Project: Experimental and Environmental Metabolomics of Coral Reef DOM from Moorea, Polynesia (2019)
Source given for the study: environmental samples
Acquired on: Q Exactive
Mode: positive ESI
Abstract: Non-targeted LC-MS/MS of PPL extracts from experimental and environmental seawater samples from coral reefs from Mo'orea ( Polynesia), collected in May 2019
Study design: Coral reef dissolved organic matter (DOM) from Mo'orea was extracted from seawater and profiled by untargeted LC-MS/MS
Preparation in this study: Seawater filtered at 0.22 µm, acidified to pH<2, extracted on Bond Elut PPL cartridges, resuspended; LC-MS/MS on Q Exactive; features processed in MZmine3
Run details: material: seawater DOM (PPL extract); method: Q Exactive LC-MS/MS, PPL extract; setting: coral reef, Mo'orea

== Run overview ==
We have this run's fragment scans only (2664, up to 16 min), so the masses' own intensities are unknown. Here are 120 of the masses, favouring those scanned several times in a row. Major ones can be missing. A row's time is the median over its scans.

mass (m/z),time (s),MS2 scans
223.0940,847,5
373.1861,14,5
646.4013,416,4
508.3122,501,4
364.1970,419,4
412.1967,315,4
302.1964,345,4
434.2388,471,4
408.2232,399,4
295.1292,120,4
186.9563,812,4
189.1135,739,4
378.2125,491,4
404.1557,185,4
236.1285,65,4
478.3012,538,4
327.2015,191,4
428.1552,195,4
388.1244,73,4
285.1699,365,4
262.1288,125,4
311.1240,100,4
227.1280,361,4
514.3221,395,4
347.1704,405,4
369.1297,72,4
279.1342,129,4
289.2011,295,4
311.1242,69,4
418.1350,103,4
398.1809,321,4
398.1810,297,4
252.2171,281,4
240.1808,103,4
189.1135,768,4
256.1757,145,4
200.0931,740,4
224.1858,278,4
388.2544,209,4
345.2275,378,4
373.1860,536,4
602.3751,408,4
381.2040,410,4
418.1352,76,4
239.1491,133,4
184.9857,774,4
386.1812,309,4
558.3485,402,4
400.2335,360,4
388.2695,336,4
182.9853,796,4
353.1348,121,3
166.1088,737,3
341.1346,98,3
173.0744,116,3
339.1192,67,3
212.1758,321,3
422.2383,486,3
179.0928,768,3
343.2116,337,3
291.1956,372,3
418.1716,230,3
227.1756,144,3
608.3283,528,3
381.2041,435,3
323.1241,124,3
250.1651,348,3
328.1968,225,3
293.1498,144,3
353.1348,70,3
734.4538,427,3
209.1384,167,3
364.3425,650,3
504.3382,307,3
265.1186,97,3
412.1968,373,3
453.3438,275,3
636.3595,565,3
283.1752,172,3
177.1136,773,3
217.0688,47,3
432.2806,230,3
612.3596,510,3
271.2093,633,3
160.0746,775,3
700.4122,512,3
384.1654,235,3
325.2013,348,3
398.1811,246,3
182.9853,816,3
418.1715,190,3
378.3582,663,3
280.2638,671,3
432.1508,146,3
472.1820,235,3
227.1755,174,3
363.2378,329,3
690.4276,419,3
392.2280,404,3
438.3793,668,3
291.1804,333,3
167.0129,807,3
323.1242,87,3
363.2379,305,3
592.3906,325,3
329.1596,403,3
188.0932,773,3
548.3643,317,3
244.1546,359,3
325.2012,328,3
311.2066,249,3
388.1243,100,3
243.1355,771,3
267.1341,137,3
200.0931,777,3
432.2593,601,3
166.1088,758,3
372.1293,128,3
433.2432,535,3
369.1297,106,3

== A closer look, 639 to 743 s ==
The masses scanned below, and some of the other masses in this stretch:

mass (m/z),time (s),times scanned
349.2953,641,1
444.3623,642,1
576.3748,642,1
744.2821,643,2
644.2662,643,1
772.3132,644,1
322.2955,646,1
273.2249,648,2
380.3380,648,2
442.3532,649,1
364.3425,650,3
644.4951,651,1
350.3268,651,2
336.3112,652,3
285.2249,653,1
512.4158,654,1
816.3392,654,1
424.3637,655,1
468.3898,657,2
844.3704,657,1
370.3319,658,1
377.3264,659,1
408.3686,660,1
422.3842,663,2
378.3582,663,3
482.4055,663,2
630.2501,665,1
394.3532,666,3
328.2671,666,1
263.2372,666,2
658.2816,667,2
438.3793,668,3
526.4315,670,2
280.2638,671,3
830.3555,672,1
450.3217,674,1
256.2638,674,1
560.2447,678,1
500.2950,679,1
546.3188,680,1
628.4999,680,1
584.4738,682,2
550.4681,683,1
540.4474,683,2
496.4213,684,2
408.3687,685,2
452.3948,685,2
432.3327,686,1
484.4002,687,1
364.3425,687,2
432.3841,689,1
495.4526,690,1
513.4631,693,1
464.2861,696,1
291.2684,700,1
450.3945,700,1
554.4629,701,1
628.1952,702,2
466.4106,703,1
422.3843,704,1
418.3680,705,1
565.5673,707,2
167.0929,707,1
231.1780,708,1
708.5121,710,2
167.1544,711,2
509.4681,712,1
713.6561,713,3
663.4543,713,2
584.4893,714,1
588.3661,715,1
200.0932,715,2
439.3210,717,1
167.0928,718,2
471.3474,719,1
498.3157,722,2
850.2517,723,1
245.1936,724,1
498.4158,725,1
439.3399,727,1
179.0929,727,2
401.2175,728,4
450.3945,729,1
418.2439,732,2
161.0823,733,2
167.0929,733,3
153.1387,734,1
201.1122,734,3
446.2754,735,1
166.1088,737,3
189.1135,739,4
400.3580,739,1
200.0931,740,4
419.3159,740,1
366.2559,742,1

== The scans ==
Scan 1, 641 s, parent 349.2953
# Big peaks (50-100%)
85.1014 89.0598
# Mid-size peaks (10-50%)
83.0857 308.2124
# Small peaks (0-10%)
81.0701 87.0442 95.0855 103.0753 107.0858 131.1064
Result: Ion C19H41O5+, likely [M+H]+ of C19H40O5; structure open. Class: Organooxygen compounds.
Peak assignments: m/z 81.0701 C6H9+ | m/z 83.0857 C6H11+ | m/z 85.1014 C6H13+ | m/z 87.0442 C4H7O2+ | m/z 95.0855 C7H11+ | m/z 103.0753 C5H11O2+ | m/z 107.0858 C8H11+ | m/z 131.1064 C7H15O2+
Possible structures for C19H40O5 [M+H]+ (probability): 2-[2-[2-(2-undecoxyethoxy)ethoxy]ethoxy]ethanol, CCCCCCCCCCCOCCOCCOCCOCCO 11% | something else 89%

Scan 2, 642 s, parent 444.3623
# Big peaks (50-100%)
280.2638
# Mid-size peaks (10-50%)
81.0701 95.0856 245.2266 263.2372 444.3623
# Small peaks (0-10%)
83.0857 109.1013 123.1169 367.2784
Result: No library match. No confident formula. Small ions: 123.1169 C9H15+, 109.1013 C8H13+, 95.0856 C7H11+, 83.0857 C6H11+, 81.0701 C6H9+.

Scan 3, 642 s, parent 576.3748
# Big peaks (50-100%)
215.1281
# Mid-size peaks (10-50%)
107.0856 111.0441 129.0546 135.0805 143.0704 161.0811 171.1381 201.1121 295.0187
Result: Ion C29H54NO10+, likely [M+NH4]+ of C29H50O10; structure open.
Peak assignments: m/z 107.0856 C8H11+ | m/z 111.0441 C6H7O2+ | m/z 129.0546 C6H9O3+ | m/z 135.0805 C9H11O+ | m/z 143.0704 C7H11O3+ | m/z 161.0811 C7H13O4+ | m/z 171.1381 C10H19O2+ | m/z 201.1121 C10H17O4+ | m/z 215.1281 C11H19O4+

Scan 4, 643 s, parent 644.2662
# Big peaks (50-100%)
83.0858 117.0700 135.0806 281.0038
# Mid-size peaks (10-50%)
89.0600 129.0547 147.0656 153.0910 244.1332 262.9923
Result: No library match. Tentative formulas, best first: C24H48NNaO15P+ 0.12. Small ions: 147.0656 C6H11O4+, 135.0806 C9H11O+, 129.0547 C6H9O3+, 117.0700 C9H9+, 89.0600 C4H9O2+, 83.0858 C6H11+. Often a marker: 89.0600 (polyethylene glycol unit); isomers are possible.

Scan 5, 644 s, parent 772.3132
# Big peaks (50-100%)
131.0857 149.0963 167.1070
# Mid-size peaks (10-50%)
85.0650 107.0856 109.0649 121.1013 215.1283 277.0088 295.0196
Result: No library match. No confident formula. Small ions: 167.1070 C10H15O2+, 149.0963 C10H13O+, 131.0857 C10H11+, 121.1013 C9H13+, 109.0649 C7H9O+, 107.0856 C8H11+, 85.0650 C5H9O+.

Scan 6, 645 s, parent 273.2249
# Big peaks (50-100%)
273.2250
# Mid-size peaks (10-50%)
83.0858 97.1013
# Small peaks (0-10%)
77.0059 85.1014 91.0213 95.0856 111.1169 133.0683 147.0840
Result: Ion C16H33OS+, likely [M+H]+ of C16H32OS; structure open.
Peak assignments: m/z 77.0059 C2H5OS+ (C14H28 lost) | m/z 83.0858 C6H11+ (C10H22OS lost) | m/z 85.1014 C6H13+ (C10H20OS lost) | m/z 91.0213 C3H7OS+ (C13H26 lost) | m/z 95.0856 C7H11+ | m/z 97.1013 C7H13+ (C9H20OS lost) | m/z 111.1169 C8H15+ (C8H18OS lost) | m/z 133.0683 C6H13OS+ (C10H20 lost) | m/z 147.0840 C7H15OS+ (C9H18 lost) | m/z 273.2250 precursor

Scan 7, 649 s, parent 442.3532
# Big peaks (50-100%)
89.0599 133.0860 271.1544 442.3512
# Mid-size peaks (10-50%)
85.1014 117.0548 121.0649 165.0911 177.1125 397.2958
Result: The ion is C25H48NO5+.
Peak assignments: m/z 85.1014 C6H13+ | m/z 117.0548 C5H9O3+ | m/z 121.0649 C8H9O+ | m/z 165.0911 C10H13O2+ | m/z 271.1544 C14H23O5+ (C11H25N lost) | m/z 397.2958 C23H41O5+ (C2H7N lost) | m/z 442.3512 precursor

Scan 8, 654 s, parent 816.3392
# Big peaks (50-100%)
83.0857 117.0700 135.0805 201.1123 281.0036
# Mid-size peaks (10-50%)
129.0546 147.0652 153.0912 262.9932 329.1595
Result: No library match. No confident formula. Small ions: 153.0912 C9H13O2+, 147.0652 C6H11O4+, 135.0805 C9H11O+, 129.0546 C6H9O3+, 117.0700 C9H9+, 83.0857 C6H11+.

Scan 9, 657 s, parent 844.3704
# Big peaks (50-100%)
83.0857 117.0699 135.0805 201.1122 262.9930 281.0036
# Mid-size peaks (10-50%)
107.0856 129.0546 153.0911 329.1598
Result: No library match. No confident formula. Small ions: 153.0911 C9H13O2+, 135.0805 C9H11O+, 129.0546 C6H9O3+, 117.0699 C9H9+, 107.0856 C8H11+, 83.0857 C6H11+.

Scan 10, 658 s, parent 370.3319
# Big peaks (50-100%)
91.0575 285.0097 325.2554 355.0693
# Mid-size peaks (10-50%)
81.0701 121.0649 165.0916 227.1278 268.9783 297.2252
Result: The ion is C22H44NO3+. A better scan would help confirm this.

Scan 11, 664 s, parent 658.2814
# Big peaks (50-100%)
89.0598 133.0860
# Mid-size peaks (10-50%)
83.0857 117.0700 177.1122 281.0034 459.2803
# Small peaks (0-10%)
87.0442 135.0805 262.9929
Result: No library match. Tentative formulas, best first: C25H50NNaO15P+ 0.13. Small ions: 135.0805 C9H11O+, 133.0860 C6H13O3+, 117.0700 C9H9+, 89.0598 C4H9O2+, 87.0442 C4H7O2+, 83.0857 C6H11+. Often a marker: 133.0860 (polyethylene glycol unit), 89.0598 (polyethylene glycol unit); isomers are possible.

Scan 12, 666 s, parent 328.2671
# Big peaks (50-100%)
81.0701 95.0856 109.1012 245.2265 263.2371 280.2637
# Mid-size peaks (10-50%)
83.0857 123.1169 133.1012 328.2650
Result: Ion formula probably C19H38NOS+. Another ion of the same compound would help confirm this.
Peak assignments: m/z 81.0701 C6H9+ | m/z 83.0857 C6H11+ | m/z 95.0856 C7H11+ | m/z 109.1012 C8H13+ | m/z 123.1169 C9H15+ | m/z 133.1012 C10H13+ | m/z 245.2265 C18H29+ | m/z 263.2371 C18H31O+ | m/z 280.2637 C18H34NO+ (CH4S lost) | m/z 328.2650 precursor

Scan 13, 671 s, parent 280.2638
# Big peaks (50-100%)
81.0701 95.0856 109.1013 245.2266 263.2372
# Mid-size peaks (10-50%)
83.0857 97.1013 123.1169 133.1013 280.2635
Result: The ion is C18H34NO+. Class: Fatty Acyls.
Peak assignments: m/z 81.0701 C6H9+ (C12H25NO lost) | m/z 83.0857 C6H11+ (C12H23NO lost) | m/z 95.0856 C7H11+ (C11H23NO lost) | m/z 97.1013 C7H13+ (C11H21NO lost) | m/z 109.1013 C8H13+ (C10H21NO lost) | m/z 123.1169 C9H15+ (C9H19NO lost) | m/z 133.1013 C10H13+ | m/z 245.2266 C18H29+ (H2O + NH3 lost) | m/z 263.2372 C18H31O+ (NH3 lost) | m/z 280.2635 precursor

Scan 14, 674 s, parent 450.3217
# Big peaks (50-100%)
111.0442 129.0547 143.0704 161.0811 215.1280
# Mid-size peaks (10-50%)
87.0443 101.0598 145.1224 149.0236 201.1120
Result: Ion formula probably C26H44NO5+.
Peak assignments: m/z 87.0443 C4H7O2+ | m/z 101.0598 C5H9O2+ | m/z 111.0442 C6H7O2+ | m/z 129.0547 C6H9O3+ | m/z 143.0704 C7H11O3+ | m/z 145.1224 C8H17O2+ | m/z 149.0236 C8H5O3+ | m/z 161.0811 C7H13O4+ | m/z 201.1120 C10H17O4+ | m/z 215.1280 C11H19O4+

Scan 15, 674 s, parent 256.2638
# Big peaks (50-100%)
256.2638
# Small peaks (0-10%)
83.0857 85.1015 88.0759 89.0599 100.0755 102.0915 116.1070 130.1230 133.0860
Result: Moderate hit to Palmitamide, CCCCCCCCCCCCCCCC(N)=O; C16H33NO as [M+H]+. The formula is firmer than the structure. Chain isomers are possible.
Peak assignments: m/z 83.0857 C6H11+ (C10H23NO lost) | m/z 85.1015 C6H13+ (C10H21NO lost) | m/z 88.0759 C4H10NO+ (C12H24 lost) | m/z 100.0755 C5H10NO+ (C11H24 lost) | m/z 102.0915 C5H12NO+ (C11H22 lost) | m/z 116.1070 C6H14NO+ (C10H20 lost) | m/z 130.1230 C7H16NO+ (C9H18 lost) | m/z 256.2638 precursor

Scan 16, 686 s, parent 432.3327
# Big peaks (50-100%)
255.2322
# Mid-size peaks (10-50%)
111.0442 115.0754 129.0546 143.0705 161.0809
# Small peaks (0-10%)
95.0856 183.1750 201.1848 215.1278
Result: Ion C23H46NO6+, likely [M+NH4]+ of C23H42O6; structure open.
Peak assignments: m/z 95.0856 C7H11+ | m/z 111.0442 C6H7O2+ | m/z 115.0754 C6H11O2+ | m/z 129.0546 C6H9O3+ | m/z 143.0705 C7H11O3+ | m/z 161.0809 C7H13O4+ | m/z 183.1750 C12H23O+ | m/z 201.1848 C12H25O2+ | m/z 215.1278 C11H19O4+ | m/z 255.2322 C16H31O2+ (C7H15NO4 lost)

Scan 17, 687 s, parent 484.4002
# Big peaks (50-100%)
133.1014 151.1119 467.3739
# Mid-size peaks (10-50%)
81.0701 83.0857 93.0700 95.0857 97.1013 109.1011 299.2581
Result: Ion C28H54NO5+, likely [M+NH4]+ of C28H50O5; structure open.
Peak assignments: m/z 81.0701 C6H9+ | m/z 83.0857 C6H11+ | m/z 93.0700 C7H9+ | m/z 95.0857 C7H11+ | m/z 97.1013 C7H13+ | m/z 109.1011 C8H13+ | m/z 133.1014 C10H13+ | m/z 151.1119 C10H15O+ | m/z 299.2581 C18H35O3+ (C10H19NO2 lost) | m/z 467.3739 C28H51O5+ (NH3 lost)

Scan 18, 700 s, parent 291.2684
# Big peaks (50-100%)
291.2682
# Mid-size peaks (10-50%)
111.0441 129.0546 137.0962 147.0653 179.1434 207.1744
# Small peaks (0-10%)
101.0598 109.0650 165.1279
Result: The ion is C20H35O+.
Peak assignments: m/z 109.0650 C7H9O+ (C13H26 lost) | m/z 137.0962 C9H13O+ (C11H22 lost) | m/z 165.1279 C11H17O+ (C9H18 lost) | m/z 179.1434 C12H19O+ (C8H16 lost) | m/z 207.1744 C14H23O+ (C6H12 lost) | m/z 291.2682 precursor

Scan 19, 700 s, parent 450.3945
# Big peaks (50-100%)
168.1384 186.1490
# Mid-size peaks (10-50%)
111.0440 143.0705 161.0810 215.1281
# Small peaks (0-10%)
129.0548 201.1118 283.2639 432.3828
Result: The ion is C28H52NO3+.
Peak assignments: m/z 111.0440 C6H7O2+ | m/z 129.0548 C6H9O3+ | m/z 143.0705 C7H11O3+ | m/z 168.1384 C10H18NO+ | m/z 186.1490 C10H20NO2+ | m/z 283.2639 C18H35O2+ (C10H17NO lost) | m/z 432.3828 C28H50NO2+ (H2O lost)

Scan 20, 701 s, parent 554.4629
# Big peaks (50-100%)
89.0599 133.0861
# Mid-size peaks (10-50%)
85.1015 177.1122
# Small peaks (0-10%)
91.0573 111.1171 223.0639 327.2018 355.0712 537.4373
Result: Ion C29H64NO8+, likely [M+NH4]+ of C29H60O8; structure open. Class: Organooxygen compounds.
Peak assignments: m/z 85.1015 C6H13+ | m/z 111.1171 C8H15+ | m/z 327.2018 C14H31O8+ | m/z 537.4373 C29H61O8+ (NH3 lost)
Possible structures for C29H60O8 [M+NH4]+ (probability): CCCCCCCCCCCCCCCOCCOCCOCCOCCOCCOCCOCCO 42% | something else 58%

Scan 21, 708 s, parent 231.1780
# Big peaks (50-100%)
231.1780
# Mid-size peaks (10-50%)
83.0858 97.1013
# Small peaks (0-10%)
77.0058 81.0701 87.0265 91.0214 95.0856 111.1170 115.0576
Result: Ion C13H27OS+, likely [M+H]+ of C13H26OS; structure open.
Peak assignments: m/z 77.0058 C2H5OS+ (C11H22 lost) | m/z 81.0701 C6H9+ | m/z 83.0858 C6H11+ (C7H16OS lost) | m/z 87.0265 C4H7S+ (C9H20O lost) | m/z 91.0214 C3H7OS+ (C10H20 lost) | m/z 95.0856 C7H11+ | m/z 97.1013 C7H13+ (C6H14OS lost) | m/z 111.1170 C8H15+ (C5H12OS lost) | m/z 115.0576 C6H11S+ (C7H16O lost) | m/z 231.1780 precursor

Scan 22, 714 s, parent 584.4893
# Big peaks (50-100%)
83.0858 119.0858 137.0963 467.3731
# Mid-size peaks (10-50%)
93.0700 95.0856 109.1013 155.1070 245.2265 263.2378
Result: Ion C34H66NO6+, likely [M+NH4]+ of C34H62O6; structure open.
Peak assignments: m/z 83.0858 C6H11+ | m/z 93.0700 C7H9+ | m/z 95.0856 C7H11+ | m/z 109.1013 C8H13+ | m/z 119.0858 C9H11+ | m/z 137.0963 C9H13O+ | m/z 155.1070 C9H15O2+ | m/z 245.2265 C18H29+ | m/z 263.2378 C18H31O+ | m/z 467.3731 C28H51O5+ (C6H15NO lost)

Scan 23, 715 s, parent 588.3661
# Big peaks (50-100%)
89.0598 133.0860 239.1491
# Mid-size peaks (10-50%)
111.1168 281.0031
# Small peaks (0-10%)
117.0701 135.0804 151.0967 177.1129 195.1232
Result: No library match. No confident formula. Small ions: 151.0967 C6H15O4+, 135.0804 C9H11O+, 133.0860 C6H13O3+, 117.0701 C9H9+, 111.1168 C8H15+, 89.0598 C4H9O2+. Often a marker: 133.0860 (polyethylene glycol unit), 89.0598 (polyethylene glycol unit); isomers are possible.

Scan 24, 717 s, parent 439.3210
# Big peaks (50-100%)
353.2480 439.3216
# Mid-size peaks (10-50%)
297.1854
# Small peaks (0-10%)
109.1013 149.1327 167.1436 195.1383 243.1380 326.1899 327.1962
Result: The ion is C29H43O3+.
Peak assignments: m/z 109.1013 C8H13+ | m/z 195.1383 C12H19O2+ | m/z 243.1380 C16H19O2+ (C13H24O lost) | m/z 297.1854 C20H25O2+ (C9H18O lost) | m/z 327.1962 C21H27O3+ (C8H16 lost) | m/z 353.2480 C24H33O2+ (C5H10O lost) | m/z 439.3216 precursor

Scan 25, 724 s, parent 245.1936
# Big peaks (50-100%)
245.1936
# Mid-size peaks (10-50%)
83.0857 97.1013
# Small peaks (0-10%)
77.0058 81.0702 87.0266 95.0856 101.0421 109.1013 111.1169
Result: Ion C14H29OS+, likely [M+H]+ of C14H28OS; structure open.
Peak assignments: m/z 77.0058 C2H5OS+ (C12H24 lost) | m/z 81.0702 C6H9+ | m/z 83.0857 C6H11+ (C8H18OS lost) | m/z 87.0266 C4H7S+ (C10H22O lost) | m/z 95.0856 C7H11+ | m/z 97.1013 C7H13+ (C7H16OS lost) | m/z 101.0421 C5H9S+ (C9H20O lost) | m/z 109.1013 C8H13+ | m/z 111.1169 C8H15+ (C6H14OS lost) | m/z 245.1936 precursor

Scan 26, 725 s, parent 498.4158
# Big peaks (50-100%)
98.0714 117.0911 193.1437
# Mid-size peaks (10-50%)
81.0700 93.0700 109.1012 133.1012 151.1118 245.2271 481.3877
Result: Ion C29H56NO5+, likely [M+NH4]+ of C29H52O5; structure open. A better scan would help confirm this.
Peak assignments: m/z 81.0700 C6H9+ | m/z 93.0700 C7H9+ | m/z 109.1012 C8H13+ | m/z 117.0911 C6H13O2+ | m/z 133.1012 C10H13+ | m/z 151.1118 C10H15O+ | m/z 193.1437 C9H21O4+ | m/z 245.2271 C18H29+

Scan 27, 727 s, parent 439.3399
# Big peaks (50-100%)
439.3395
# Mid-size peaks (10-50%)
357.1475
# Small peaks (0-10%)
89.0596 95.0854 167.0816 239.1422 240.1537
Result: The ion is C24H48NaO5+. Another ion of the same compound would help confirm this.

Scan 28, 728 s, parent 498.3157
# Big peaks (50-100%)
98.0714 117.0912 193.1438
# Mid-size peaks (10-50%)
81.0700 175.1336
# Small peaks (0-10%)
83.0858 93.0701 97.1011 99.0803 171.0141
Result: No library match. No confident formula. Small ions: 117.0912 C6H13O2+, 99.0803 C6H11O+, 98.0714 C4H8N3+, 97.1011 C7H13+, 93.0701 C7H9+, 83.0858 C6H11+, 81.0700 C6H9+.

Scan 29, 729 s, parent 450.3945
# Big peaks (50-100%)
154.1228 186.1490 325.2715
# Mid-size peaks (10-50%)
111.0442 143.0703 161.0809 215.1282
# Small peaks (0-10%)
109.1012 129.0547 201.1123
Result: Ion C28H52NO3+, likely [M+H]+ of C28H51NO3; structure open.
Peak assignments: m/z 109.1012 C8H13+ | m/z 111.0442 C6H7O2+ | m/z 129.0547 C6H9O3+ | m/z 143.0703 C7H11O3+ | m/z 154.1228 C9H16NO+ | m/z 186.1490 C10H20NO2+

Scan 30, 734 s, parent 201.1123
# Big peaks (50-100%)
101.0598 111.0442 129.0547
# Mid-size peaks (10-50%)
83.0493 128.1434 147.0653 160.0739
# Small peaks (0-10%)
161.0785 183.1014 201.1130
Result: The ion is C10H17O4+. Possibly formed in the source.
Peak assignments: m/z 83.0493 C5H7O+ (C5H10O3 lost) | m/z 101.0598 C5H9O2+ (C5H8O2 lost) | m/z 111.0442 C6H7O2+ (C4H10O2 lost) | m/z 129.0547 C6H9O3+ (C4H8O lost) | m/z 147.0653 C6H11O4+ (C4H6 lost) | m/z 183.1014 C10H15O3+ (H2O lost) | m/z 201.1130 precursor

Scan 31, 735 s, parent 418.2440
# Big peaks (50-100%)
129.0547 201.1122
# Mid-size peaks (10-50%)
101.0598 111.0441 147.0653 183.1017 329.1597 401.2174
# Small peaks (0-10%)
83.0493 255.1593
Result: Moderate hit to (AA-BD)2 cylic, O=C1CCCCC(=O)OCCCCOC(=O)CCCCC(=O)OCCCCO1; C20H32O8 as [M+NH4]+. The formula is firmer than the structure.
Peak assignments: m/z 83.0493 C5H7O+ | m/z 101.0598 C5H9O2+ | m/z 111.0441 C6H7O2+ | m/z 129.0547 C6H9O3+ | m/z 147.0653 C6H11O4+ | m/z 183.1017 C10H15O3+ | m/z 201.1122 C10H17O4+ | m/z 255.1593 C14H23O4+ (C6H13NO4 lost) | m/z 401.2174 C20H33O8+ (NH3 lost)

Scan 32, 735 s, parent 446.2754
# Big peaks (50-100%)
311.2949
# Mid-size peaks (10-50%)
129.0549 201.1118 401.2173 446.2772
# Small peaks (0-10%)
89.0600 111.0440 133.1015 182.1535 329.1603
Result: Ion formula probably C22H40NO8+. A better scan would help confirm this.
Peak assignments: m/z 89.0600 C4H9O2+ | m/z 111.0440 C6H7O2+ | m/z 129.0549 C6H9O3+ | m/z 133.1015 C10H13+ | m/z 182.1535 C11H20NO+ | m/z 201.1118 C10H17O4+ | m/z 311.2949 C20H39O2+ (C2HNO6 lost) | m/z 329.1603 C16H25O7+ (C6H15NO lost) | m/z 401.2173 C20H33O8+ (C2H7N lost) | m/z 446.2772 precursor

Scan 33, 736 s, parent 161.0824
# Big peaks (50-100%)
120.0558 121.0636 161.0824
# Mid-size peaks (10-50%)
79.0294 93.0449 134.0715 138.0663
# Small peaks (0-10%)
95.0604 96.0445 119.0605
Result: The ion is C8H9N4+.
Peak assignments: m/z 79.0294 C4H3N2+ (C4H6N2 lost) | m/z 93.0449 C5H5N2+ (C3H4N2 lost) | m/z 95.0604 C5H7N2+ (C3H2N2 lost) | m/z 119.0605 C7H7N2+ (CH2N2 lost) | m/z 120.0558 C6H6N3+ (C2H3N lost) | m/z 121.0636 C6H7N3+• | m/z 134.0715 C7H8N3+ (HCN lost) | m/z 161.0824 precursor

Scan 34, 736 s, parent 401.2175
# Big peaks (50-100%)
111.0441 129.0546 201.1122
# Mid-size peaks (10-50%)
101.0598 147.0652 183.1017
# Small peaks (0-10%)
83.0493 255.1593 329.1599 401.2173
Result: The ion is C20H33O8+. Class: Carboxylic acids and derivatives.
Peak assignments: m/z 83.0493 C5H7O+ | m/z 101.0598 C5H9O2+ | m/z 111.0441 C6H7O2+ | m/z 129.0546 C6H9O3+ | m/z 147.0652 C6H11O4+ | m/z 183.1017 C10H15O3+ | m/z 201.1122 C10H17O4+ | m/z 255.1593 C14H23O4+ (C6H10O4 lost) | m/z 401.2173 precursor

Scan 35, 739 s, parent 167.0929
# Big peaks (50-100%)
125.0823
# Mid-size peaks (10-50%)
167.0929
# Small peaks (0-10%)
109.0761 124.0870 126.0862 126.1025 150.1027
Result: Ion C7H11N4O+, likely [M+H]+ of C7H10N4O; structure open. Class: Organonitrogen compounds.
Peak assignments: m/z 125.0823 C5H9N4+ (C2H2O lost) | m/z 167.0929 precursor
Possible structures for C7H10N4O [M+H]+ (probability): CC(=O)Nc1nc(C)nc(C)n1 (in silico) 6% | CC(=O)Nc1nnc(C)c(C)n1 (in silico) 5% | N-[6-(methylamino)pyrimidin-4-yl]acetamide, CNc1cc(NC(C)=O)ncn1 4% | something else 85%

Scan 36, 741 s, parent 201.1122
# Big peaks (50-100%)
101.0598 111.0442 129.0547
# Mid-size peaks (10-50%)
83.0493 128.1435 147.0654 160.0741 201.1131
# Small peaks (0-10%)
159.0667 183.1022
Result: The ion is C10H17O4+. Possibly formed in the source.
Peak assignments: m/z 83.0493 C5H7O+ (C5H10O3 lost) | m/z 101.0598 C5H9O2+ (C5H8O2 lost) | m/z 111.0442 C6H7O2+ (C4H10O2 lost) | m/z 129.0547 C6H9O3+ (C4H8O lost) | m/z 147.0654 C6H11O4+ (C4H6 lost) | m/z 183.1022 C10H15O3+ (H2O lost) | m/z 201.1131 precursor

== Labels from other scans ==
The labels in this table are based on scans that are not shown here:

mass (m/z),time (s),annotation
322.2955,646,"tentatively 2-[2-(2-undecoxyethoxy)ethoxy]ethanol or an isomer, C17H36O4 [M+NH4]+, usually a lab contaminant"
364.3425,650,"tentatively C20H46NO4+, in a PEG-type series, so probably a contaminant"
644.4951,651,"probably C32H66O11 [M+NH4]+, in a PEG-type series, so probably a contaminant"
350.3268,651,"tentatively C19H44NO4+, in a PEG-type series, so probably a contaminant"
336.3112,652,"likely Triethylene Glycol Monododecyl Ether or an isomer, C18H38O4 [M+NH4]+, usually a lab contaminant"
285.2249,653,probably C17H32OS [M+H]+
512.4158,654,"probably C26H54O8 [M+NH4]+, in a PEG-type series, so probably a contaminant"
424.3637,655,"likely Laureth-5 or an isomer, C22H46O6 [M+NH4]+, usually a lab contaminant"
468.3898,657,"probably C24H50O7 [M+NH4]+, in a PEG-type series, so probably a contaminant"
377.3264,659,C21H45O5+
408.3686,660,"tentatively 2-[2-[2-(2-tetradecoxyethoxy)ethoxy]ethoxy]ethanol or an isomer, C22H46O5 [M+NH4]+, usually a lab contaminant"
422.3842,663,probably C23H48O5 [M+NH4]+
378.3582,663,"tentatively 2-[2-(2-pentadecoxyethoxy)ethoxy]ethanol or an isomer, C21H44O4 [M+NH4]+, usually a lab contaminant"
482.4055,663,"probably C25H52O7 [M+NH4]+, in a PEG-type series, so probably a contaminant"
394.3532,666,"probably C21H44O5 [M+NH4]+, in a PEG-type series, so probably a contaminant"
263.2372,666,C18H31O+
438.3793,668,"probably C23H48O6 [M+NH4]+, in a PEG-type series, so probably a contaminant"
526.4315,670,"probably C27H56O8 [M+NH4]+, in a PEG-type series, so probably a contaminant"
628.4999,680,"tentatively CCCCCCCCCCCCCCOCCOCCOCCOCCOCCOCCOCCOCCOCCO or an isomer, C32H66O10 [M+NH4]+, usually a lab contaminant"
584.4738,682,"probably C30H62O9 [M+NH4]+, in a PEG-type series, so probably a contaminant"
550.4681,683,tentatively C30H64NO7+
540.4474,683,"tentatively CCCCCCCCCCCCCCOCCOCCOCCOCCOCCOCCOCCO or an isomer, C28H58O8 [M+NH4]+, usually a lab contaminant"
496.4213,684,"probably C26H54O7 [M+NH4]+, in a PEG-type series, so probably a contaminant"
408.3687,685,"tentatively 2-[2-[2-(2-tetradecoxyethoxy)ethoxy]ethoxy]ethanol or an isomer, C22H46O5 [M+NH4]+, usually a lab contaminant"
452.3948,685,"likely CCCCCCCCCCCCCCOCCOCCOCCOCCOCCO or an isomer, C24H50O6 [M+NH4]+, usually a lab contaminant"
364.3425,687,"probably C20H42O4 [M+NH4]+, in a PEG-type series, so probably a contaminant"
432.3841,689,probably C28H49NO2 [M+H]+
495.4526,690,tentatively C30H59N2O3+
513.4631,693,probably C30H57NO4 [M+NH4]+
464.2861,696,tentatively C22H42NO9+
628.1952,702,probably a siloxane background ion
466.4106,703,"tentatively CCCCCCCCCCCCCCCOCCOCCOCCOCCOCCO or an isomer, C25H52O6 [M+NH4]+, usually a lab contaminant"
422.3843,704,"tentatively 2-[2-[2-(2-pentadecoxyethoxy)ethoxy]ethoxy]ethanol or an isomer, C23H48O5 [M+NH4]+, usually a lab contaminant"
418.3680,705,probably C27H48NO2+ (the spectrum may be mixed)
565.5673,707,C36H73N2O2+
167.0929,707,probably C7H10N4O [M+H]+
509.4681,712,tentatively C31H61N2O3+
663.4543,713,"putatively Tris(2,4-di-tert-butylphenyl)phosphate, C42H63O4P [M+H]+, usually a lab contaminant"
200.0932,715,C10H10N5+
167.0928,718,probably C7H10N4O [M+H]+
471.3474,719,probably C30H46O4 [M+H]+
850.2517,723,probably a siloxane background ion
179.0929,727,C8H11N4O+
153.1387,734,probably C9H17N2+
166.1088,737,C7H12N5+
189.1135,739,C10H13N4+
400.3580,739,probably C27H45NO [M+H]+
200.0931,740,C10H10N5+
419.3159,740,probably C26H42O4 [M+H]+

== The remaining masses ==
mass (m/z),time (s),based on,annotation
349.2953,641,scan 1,probably C19H40O5 [M+H]+
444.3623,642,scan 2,no label
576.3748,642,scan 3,probably C29H50O10 [M+NH4]+
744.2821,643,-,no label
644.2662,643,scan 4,no label
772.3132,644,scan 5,no label
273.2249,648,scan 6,probably C16H32OS [M+H]+
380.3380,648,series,"likely an ethoxylated polymer, one of a series with steps of C2H4O"
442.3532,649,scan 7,C25H48NO5+
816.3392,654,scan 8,no label
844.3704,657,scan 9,no label
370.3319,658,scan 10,probably C22H44NO3+
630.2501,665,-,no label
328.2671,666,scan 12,tentatively C19H38NOS+
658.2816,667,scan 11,no label
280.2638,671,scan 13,C18H34NO+
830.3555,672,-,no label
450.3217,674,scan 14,tentatively C26H44NO5+
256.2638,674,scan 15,"tentatively Palmitamide or an isomer, C16H33NO [M+H]+, usually a lab contaminant"
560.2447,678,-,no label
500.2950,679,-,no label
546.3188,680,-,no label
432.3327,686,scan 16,probably C23H42O6 [M+NH4]+
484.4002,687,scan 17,probably C28H50O5 [M+NH4]+
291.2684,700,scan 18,C20H35O+
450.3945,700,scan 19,C28H52NO3+
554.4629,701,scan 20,"probably C29H60O8 [M+NH4]+, in a PEG-type series, so probably a contaminant"
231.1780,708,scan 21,probably C13H26OS [M+H]+
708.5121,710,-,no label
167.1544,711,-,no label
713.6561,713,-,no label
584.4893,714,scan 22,probably C34H62O6 [M+NH4]+
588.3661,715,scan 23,no label
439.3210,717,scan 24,C29H43O3+
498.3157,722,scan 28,no label
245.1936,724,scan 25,probably C14H28OS [M+H]+
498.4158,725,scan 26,probably C29H52O5 [M+NH4]+
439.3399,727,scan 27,probably C24H48NaO5+
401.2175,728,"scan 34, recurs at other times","C20H33O8+ (perhaps background, or a peak's tail)"
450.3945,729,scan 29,probably C28H51NO3 [M+H]+
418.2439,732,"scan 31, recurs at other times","tentatively (AA-BD)2 cylic or an isomer, C20H32O8 [M+NH4]+, usually a lab contaminant (perhaps background, or a peak's tail)"
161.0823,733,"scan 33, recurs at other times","C8H9N4+ (perhaps background, or a peak's tail)"
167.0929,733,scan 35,probably C7H10N4O [M+H]+
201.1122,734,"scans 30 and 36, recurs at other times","C10H17O4+ (perhaps background, or a peak's tail)"
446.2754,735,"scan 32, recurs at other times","tentatively C22H40NO8+ (perhaps background, or a peak's tail)"
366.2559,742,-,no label